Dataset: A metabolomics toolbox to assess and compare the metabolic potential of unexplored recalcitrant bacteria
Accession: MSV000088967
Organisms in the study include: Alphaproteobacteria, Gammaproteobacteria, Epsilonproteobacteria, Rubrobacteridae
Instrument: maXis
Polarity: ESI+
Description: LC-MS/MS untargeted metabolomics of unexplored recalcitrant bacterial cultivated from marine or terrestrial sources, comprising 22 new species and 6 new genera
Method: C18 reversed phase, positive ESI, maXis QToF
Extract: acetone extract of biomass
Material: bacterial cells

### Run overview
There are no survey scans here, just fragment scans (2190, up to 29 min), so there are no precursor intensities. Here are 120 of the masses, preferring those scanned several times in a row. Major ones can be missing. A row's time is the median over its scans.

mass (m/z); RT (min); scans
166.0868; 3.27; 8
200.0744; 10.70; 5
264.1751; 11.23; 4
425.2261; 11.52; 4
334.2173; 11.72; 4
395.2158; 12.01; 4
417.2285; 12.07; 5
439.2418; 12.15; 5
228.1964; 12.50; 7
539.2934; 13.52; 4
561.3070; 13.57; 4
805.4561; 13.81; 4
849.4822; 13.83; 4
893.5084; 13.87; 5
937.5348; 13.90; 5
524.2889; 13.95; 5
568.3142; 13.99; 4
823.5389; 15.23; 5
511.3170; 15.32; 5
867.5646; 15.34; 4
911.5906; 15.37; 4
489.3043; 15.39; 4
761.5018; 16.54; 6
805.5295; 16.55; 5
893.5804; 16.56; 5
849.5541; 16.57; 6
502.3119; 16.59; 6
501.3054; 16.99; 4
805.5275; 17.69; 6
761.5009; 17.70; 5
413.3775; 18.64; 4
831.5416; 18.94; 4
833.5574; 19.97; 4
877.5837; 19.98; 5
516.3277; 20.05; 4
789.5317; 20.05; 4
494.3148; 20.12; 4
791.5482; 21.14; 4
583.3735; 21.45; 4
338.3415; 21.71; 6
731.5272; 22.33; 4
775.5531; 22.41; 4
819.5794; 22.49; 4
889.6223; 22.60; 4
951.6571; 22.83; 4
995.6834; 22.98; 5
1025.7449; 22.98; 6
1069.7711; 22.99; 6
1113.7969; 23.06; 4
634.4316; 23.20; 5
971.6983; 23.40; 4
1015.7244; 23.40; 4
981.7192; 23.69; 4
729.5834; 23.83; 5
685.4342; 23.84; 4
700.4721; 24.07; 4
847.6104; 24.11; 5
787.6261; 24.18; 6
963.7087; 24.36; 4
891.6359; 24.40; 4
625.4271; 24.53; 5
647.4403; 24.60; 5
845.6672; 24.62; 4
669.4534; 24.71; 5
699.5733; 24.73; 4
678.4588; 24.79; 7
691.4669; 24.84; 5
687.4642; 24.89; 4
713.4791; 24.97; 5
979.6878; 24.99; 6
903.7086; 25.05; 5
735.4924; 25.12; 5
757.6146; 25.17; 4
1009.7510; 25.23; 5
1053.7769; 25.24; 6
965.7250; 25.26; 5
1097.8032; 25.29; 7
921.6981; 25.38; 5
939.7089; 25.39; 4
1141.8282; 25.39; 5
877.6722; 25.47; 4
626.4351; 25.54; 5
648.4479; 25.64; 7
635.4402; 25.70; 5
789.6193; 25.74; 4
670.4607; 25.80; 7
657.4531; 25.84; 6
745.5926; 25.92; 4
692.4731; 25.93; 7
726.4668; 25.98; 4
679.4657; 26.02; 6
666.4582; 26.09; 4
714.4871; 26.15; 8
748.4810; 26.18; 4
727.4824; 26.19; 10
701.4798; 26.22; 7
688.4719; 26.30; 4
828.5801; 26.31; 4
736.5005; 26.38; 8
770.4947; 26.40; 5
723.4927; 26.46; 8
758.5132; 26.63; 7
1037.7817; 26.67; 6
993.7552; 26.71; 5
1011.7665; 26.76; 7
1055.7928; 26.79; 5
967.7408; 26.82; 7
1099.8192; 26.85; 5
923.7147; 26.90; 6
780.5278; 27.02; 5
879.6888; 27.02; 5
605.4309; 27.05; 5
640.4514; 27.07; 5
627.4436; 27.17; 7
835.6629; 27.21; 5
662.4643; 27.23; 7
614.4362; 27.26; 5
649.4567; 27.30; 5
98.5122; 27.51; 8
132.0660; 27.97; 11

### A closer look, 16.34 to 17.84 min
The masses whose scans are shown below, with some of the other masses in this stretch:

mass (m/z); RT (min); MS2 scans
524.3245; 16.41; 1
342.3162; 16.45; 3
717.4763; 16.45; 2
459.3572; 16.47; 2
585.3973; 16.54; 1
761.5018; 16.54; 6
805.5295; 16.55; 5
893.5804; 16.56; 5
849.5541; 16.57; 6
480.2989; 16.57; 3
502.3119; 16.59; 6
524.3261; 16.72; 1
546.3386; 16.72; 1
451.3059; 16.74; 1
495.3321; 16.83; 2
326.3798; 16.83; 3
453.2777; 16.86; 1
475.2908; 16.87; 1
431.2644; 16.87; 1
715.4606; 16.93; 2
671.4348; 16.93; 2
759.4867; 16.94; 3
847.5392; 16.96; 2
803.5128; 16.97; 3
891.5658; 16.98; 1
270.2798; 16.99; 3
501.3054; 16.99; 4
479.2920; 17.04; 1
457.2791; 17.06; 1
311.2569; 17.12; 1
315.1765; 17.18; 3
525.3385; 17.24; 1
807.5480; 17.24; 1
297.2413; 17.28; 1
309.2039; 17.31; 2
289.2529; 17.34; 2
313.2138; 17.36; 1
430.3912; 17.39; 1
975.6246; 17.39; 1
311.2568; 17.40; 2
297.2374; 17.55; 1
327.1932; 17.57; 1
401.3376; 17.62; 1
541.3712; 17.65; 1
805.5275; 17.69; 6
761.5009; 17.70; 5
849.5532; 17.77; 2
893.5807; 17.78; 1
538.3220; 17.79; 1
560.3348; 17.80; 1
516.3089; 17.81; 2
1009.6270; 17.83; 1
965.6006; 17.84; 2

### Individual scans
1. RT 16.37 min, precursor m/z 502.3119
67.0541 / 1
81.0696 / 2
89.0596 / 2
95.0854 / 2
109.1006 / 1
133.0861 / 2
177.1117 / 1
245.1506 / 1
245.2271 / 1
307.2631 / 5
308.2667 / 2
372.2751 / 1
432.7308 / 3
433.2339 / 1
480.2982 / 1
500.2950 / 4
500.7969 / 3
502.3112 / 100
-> Small ions: 109.1006 C8H13+, 95.0854 C7H11+, 89.0596 C4H9O2+, 81.0696 C6H9+, 67.0541 C5H7+. Often a marker: 89.0596 (polyethylene glycol unit); isomers are possible. No confident formula. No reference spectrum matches.

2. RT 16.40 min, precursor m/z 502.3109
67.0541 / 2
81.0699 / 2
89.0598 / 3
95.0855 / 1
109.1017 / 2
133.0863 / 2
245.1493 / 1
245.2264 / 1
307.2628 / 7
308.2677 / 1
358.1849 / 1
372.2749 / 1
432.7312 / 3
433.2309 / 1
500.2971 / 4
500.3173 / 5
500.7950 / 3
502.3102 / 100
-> Small ions: 133.0863 C6H13O3+, 109.1017 C8H13+, 95.0855 C7H11+, 89.0598 C4H9O2+, 81.0699 C6H9+, 67.0541 C5H7+. Often a marker: 133.0863 (polyethylene glycol unit), 89.0598 (polyethylene glycol unit); isomers are possible. No confident formula. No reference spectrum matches.

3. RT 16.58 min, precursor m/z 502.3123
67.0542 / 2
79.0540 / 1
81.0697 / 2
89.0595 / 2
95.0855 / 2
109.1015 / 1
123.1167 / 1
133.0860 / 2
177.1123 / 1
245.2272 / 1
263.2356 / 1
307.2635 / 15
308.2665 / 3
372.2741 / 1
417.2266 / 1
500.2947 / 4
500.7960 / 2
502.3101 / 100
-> Small ions: 123.1167 C9H15+, 109.1015 C8H13+, 95.0855 C7H11+, 89.0595 C4H9O2+, 81.0697 C6H9+, 79.0540 C6H7+, 67.0542 C5H7+. Ranked ion formulas (unconfirmed): C24H44N3O8+ 0.13. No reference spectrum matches.

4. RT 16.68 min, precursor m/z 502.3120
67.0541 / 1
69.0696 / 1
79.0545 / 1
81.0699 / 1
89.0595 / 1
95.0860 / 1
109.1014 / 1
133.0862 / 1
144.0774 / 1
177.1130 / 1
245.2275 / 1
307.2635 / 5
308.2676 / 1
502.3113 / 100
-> Small ions: 133.0862 C6H13O3+, 109.1014 C8H13+, 95.0860 C7H11+, 89.0595 C4H9O2+, 81.0699 C6H9+, 79.0545 C6H7+, 69.0696 C5H9+, 67.0541 C5H7+. Often a marker: 133.0862 (polyethylene glycol unit), 89.0595 (polyethylene glycol unit); isomers are possible. Ranked ion formulas (unconfirmed): C24H44N3O8+ 0.27. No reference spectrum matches.

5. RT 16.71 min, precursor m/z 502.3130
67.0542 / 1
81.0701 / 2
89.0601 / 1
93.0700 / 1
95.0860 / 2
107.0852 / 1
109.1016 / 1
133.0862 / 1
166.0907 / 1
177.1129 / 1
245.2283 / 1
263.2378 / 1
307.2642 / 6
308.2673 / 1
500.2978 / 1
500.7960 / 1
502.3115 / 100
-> Small ions: 133.0862 C6H13O3+, 109.1016 C8H13+, 107.0852 C8H11+, 95.0860 C7H11+, 93.0700 C7H9+, 89.0601 C4H9O2+, 81.0701 C6H9+, 67.0542 C5H7+. Often a marker: 133.0862 (polyethylene glycol unit), 89.0601 (polyethylene glycol unit); isomers are possible. Ranked ion formulas (unconfirmed): C22H49NO9P+ 0.34. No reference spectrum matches.

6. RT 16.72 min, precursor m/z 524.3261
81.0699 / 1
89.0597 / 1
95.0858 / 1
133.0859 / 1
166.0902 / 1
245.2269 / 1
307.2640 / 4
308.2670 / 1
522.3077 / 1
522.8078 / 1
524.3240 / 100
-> Small ions: 95.0858 C7H11+, 89.0597 C4H9O2+, 81.0699 C6H9+. Often a marker: 89.0597 (polyethylene glycol unit); isomers are possible. Ranked ion formulas (unconfirmed): C25H50NO8S+ 0.34. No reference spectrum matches.

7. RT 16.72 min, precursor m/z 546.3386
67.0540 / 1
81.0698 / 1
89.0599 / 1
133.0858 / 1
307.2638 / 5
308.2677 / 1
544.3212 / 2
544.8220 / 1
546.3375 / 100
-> Small ions: 89.0599 C4H9O2+, 81.0698 C6H9+, 67.0540 C5H7+. Often a marker: 89.0599 (polyethylene glycol unit); isomers are possible. No confident formula. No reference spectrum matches.

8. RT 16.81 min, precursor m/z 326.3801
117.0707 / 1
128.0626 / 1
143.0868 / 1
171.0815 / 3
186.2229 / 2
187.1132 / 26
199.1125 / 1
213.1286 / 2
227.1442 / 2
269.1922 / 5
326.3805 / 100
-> Best ion formula, uncertain: C22H48N+.

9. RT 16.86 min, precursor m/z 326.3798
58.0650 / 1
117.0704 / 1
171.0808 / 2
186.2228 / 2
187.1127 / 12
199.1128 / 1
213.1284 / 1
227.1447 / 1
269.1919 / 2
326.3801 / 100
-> Best ion formula, uncertain: C22H48N+.

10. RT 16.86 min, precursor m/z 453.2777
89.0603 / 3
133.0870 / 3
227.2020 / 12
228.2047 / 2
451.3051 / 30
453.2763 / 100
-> Small ions: 133.0870 C6H13O3+, 89.0603 C4H9O2+. No confident formula. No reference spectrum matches.

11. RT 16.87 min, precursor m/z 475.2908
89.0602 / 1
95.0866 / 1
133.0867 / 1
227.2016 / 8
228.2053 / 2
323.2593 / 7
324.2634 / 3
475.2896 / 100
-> Small ions: 133.0867 C6H13O3+, 89.0602 C4H9O2+. Often a marker: 89.0602 (polyethylene glycol unit); isomers are possible. No confident formula. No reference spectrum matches.

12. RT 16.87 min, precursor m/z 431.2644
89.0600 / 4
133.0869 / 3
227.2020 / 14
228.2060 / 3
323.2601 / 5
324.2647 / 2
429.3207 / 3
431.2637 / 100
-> Small ions: 133.0869 C6H13O3+, 89.0600 C4H9O2+. Often a marker: 133.0869 (polyethylene glycol unit), 89.0600 (polyethylene glycol unit); isomers are possible. Ranked ion formulas (unconfirmed): C22H39O8+ 0.48. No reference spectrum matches.

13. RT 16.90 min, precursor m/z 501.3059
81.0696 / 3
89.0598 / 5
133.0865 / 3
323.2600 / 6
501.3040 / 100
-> Best ion formula, uncertain: C26H45O9+.
Peak formulas, by exact mass: 501.3040: C26H45O9+ (precursor) | 323.2600: C20H35O3+ | 133.0865: C6H13O3+ | 89.0598: C4H9O2+ | 81.0696: C6H9+
Ranked candidates for C26H44O9 [M+H]+: CCC(C=C(C)C1CC(OC)CC(O)C(C)(C)C2(O)OC(CC=CC(=O)O1)CC(OC)C2O)CO: 0.40 | CCC(C=C(C)C1CC=CCC(C)(C)C2(O)OC(CC(OC)C(O)C(=O)O1)CC(OC)C2O)CO: 0.18 | CCC(C)COCCOCCOCCOCCOCCOCCOCCOc1ccc(C=O)cc1: 0.09 | CCCCCOCCOCCOCCOCCOCCOCCOCCOc1ccc(C=O)cc1: 0.05 | not listed: 0.28

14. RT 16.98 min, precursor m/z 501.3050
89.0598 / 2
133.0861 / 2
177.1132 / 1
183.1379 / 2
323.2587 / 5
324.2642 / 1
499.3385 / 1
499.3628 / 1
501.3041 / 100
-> Best ion formula, uncertain: C26H45O9+. This scan alone may not settle the call.
Peak formulas, by exact mass: 501.3041: C26H45O9+ (precursor) | 323.2587: C20H35O3+ | 183.1379: C11H19O2+ | 177.1132: C8H17O4+ | 133.0861: C6H13O3+ | 89.0598: C4H9O2+
Ranked candidates for C26H44O9 [M+H]+: CCC(C=C(C)C1CC(OC)CC(O)C(C)(C)C2(O)OC(CC=CC(=O)O1)CC(OC)C2O)CO: 0.29 | CCC(C=C(C)C1CC=CCC(C)(C)C2(O)OC(CC(OC)C(O)C(=O)O1)CC(OC)C2O)CO: 0.13 | CCC(C)COCCOCCOCCOCCOCCOCCOCCOc1ccc(C=O)cc1: 0.07 | CCCCCOCCOCCOCCOCCOCCOCCOCCOc1ccc(C=O)cc1: 0.03 | not listed: 0.48

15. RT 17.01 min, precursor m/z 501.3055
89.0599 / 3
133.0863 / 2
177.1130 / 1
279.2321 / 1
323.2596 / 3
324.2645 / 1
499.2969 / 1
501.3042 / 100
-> Best ion formula, uncertain: C26H45O9+. This scan alone may not settle the call.
Peak formulas, by exact mass: 323.2596: C20H35O3+ | 279.2321: C18H31O2+ | 177.1130: C8H17O4+ | 133.0863: C6H13O3+ | 89.0599: C4H9O2+
Ranked candidates for C26H44O9 [M+H]+: CCC(C=C(C)C1CC(OC)CC(O)C(C)(C)C2(O)OC(CC=CC(=O)O1)CC(OC)C2O)CO: 0.29 | CCC(C=C(C)C1CC=CCC(C)(C)C2(O)OC(CC(OC)C(O)C(=O)O1)CC(OC)C2O)CO: 0.13 | CCC(C)COCCOCCOCCOCCOCCOCCOCCOc1ccc(C=O)cc1: 0.07 | CCCCCOCCOCCOCCOCCOCCOCCOCCOc1ccc(C=O)cc1: 0.03 | not listed: 0.48

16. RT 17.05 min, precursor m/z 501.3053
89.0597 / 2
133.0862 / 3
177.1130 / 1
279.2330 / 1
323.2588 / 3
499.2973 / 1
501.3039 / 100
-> Best ion formula, uncertain: C26H45O9+. This scan alone may not settle the call.
Peak formulas, by exact mass: 323.2588: C20H35O3+ | 279.2330: C18H31O2+ | 177.1130: C8H17O4+ | 133.0862: C6H13O3+ | 89.0597: C4H9O2+
Ranked candidates for C26H44O9 [M+H]+: CCC(C=C(C)C1CC(OC)CC(O)C(C)(C)C2(O)OC(CC=CC(=O)O1)CC(OC)C2O)CO: 0.32 | CCC(C=C(C)C1CC=CCC(C)(C)C2(O)OC(CC(OC)C(O)C(=O)O1)CC(OC)C2O)CO: 0.14 | CCC(C)COCCOCCOCCOCCOCCOCCOCCOc1ccc(C=O)cc1: 0.07 | CCCCCOCCOCCOCCOCCOCCOCCOCCOc1ccc(C=O)cc1: 0.04 | not listed: 0.43

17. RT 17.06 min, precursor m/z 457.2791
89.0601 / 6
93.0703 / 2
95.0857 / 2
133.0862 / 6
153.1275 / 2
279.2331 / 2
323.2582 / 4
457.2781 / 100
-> Best ion formula, uncertain: C24H41O8+.
Peak formulas, by exact mass: 457.2781: C24H41O8+ (precursor) | 323.2582: C20H35O3+ | 279.2331: C18H31O2+ | 153.1275: C10H17O+ | 133.0862: C6H13O3+ | 95.0857: C7H11+ | 93.0703: C7H9+ | 89.0601: C4H9O2+
Ranked candidates for C24H40O8 [M+H]+: COC(COC=O)COC1CCC(C(C)(C)C2CCC(OCC3COC(=O)O3)CC2)CC1: 0.16 | CCC(C)COCCOCCOCCOCCOCCOCCOc1ccc(C=O)cc1: 0.05 | not listed: 0.79

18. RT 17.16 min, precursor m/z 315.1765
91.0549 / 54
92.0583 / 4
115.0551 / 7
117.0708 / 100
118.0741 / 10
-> Best ion formula, uncertain: C23H23O+. This scan alone may not settle the call.
Peak formulas, by exact mass: 117.0708: C9H9+ | 115.0551: C9H7+ | 91.0549: C7H7+

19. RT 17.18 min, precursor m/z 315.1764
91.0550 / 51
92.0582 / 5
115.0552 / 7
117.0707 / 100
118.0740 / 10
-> Best ion formula, uncertain: C23H23O+. This scan alone may not settle the call.
Peak formulas, by exact mass: 117.0707: C9H9+ | 115.0552: C9H7+ | 91.0550: C7H7+

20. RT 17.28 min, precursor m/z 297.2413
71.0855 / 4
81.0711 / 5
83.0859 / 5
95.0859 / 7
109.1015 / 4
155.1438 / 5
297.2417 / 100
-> Best ion formula, uncertain: C18H33O3+.
Peak formulas, by exact mass: 297.2417: C18H33O3+ (precursor) | 155.1438: C10H19O+ | 109.1015: C8H13+ | 95.0859: C7H11+ | 83.0859: C6H11+ | 71.0855: C5H11+

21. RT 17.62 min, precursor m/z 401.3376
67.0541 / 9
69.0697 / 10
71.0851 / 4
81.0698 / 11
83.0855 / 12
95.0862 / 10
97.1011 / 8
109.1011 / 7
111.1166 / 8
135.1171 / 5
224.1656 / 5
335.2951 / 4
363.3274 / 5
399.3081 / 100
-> Small ions: 111.1166 C8H15+, 109.1011 C8H13+, 97.1011 C7H13+, 95.0862 C7H11+, 83.0855 C6H11+, 81.0698 C6H9+, 69.0697 C5H9+, 67.0541 C5H7+. No confident formula. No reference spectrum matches.

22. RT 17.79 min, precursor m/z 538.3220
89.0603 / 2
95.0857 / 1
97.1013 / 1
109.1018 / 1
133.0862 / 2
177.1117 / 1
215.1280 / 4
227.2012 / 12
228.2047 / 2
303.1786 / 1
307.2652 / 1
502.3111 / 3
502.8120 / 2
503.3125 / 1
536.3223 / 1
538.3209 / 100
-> Small ions: 133.0862 C6H13O3+, 109.1018 C8H13+, 97.1013 C7H13+, 95.0857 C7H11+, 89.0603 C4H9O2+. Often a marker: 133.0862 (polyethylene glycol unit); isomers are possible. No confident formula. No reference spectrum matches.

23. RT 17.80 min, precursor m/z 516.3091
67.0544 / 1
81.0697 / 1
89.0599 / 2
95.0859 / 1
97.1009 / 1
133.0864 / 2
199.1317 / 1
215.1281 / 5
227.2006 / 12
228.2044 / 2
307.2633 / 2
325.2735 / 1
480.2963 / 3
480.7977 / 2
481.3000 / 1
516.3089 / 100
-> Ranked ion formulas (unconfirmed): C26H47NO7P+ 0.53; C24H48NNaO7P+ 0.27. Top candidate: [M+H]+ of C26H46NO7P. If C26H47NO7P+: fragments: 325.2735 C20H37O3+, 307.2633 C20H35O2+, 227.2006 C14H27O2+, 215.1281 C11H19O4+, 97.1009 C7H13+, 95.0859 C7H11+, 81.0697 C6H9+, 67.0544 C5H7+. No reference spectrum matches.

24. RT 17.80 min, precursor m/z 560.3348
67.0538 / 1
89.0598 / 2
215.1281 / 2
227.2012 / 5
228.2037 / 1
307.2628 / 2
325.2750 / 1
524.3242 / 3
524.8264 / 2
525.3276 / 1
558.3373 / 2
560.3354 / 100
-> Small ions: 89.0598 C4H9O2+, 67.0538 C5H7+. Often a marker: 89.0598 (polyethylene glycol unit); isomers are possible. Ranked ion formulas (unconfirmed): C28H51NO8P+ 0.47. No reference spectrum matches.

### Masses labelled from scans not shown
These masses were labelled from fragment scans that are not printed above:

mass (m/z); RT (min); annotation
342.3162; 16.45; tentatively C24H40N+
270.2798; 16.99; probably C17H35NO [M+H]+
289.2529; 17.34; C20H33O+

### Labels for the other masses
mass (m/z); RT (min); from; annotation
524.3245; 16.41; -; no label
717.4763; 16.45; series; probably an ethoxylated polymer, in a series 44.026 Da apart in neutral mass
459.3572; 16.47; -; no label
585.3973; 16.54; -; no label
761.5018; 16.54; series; probably an ethoxylated polymer, in a series 44.026 Da apart in neutral mass
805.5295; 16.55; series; probably an ethoxylated polymer, in a series 44.026 Da apart in neutral mass
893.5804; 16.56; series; probably an ethoxylated polymer, in a series 44.026 Da apart in neutral mass
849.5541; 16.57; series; probably an ethoxylated polymer, in a series 44.026 Da apart in neutral mass
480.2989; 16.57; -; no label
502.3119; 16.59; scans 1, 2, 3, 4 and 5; no label
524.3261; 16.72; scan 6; no label
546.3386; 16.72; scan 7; no label
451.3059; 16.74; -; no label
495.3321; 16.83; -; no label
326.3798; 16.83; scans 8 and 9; tentatively C22H48N+
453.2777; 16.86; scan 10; no label
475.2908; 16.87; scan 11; no label
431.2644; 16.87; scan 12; no label
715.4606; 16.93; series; probably an ethoxylated polymer, in a series 44.026 Da apart in neutral mass
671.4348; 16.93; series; probably an ethoxylated polymer, in a series 44.026 Da apart in neutral mass
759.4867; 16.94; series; probably an ethoxylated polymer, in a series 44.026 Da apart in neutral mass
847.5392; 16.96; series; probably an ethoxylated polymer, in a series 44.026 Da apart in neutral mass
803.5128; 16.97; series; probably an ethoxylated polymer, in a series 44.026 Da apart in neutral mass
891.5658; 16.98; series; probably an ethoxylated polymer, in a series 44.026 Da apart in neutral mass
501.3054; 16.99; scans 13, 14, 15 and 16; tentatively C26H45O9+
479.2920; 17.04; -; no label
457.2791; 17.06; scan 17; tentatively C24H41O8+
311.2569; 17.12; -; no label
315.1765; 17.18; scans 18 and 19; tentatively C23H23O+
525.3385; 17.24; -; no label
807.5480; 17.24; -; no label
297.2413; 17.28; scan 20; tentatively C18H33O3+
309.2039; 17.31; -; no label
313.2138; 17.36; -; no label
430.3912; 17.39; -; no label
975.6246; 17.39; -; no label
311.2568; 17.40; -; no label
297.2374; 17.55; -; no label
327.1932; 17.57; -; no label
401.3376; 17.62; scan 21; no label
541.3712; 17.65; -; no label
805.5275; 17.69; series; probably an ethoxylated polymer, in a series 44.026 Da apart in neutral mass
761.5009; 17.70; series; probably an ethoxylated polymer, in a series 44.026 Da apart in neutral mass
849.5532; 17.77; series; probably an ethoxylated polymer, in a series 44.026 Da apart in neutral mass
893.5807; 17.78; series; probably an ethoxylated polymer, in a series 44.026 Da apart in neutral mass
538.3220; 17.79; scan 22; no label
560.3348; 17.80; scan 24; no label
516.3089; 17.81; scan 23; no label
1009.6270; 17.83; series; probably an ethoxylated polymer, in a series 44.026 Da apart in neutral mass
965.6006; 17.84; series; probably an ethoxylated polymer, in a series 44.026 Da apart in neutral mass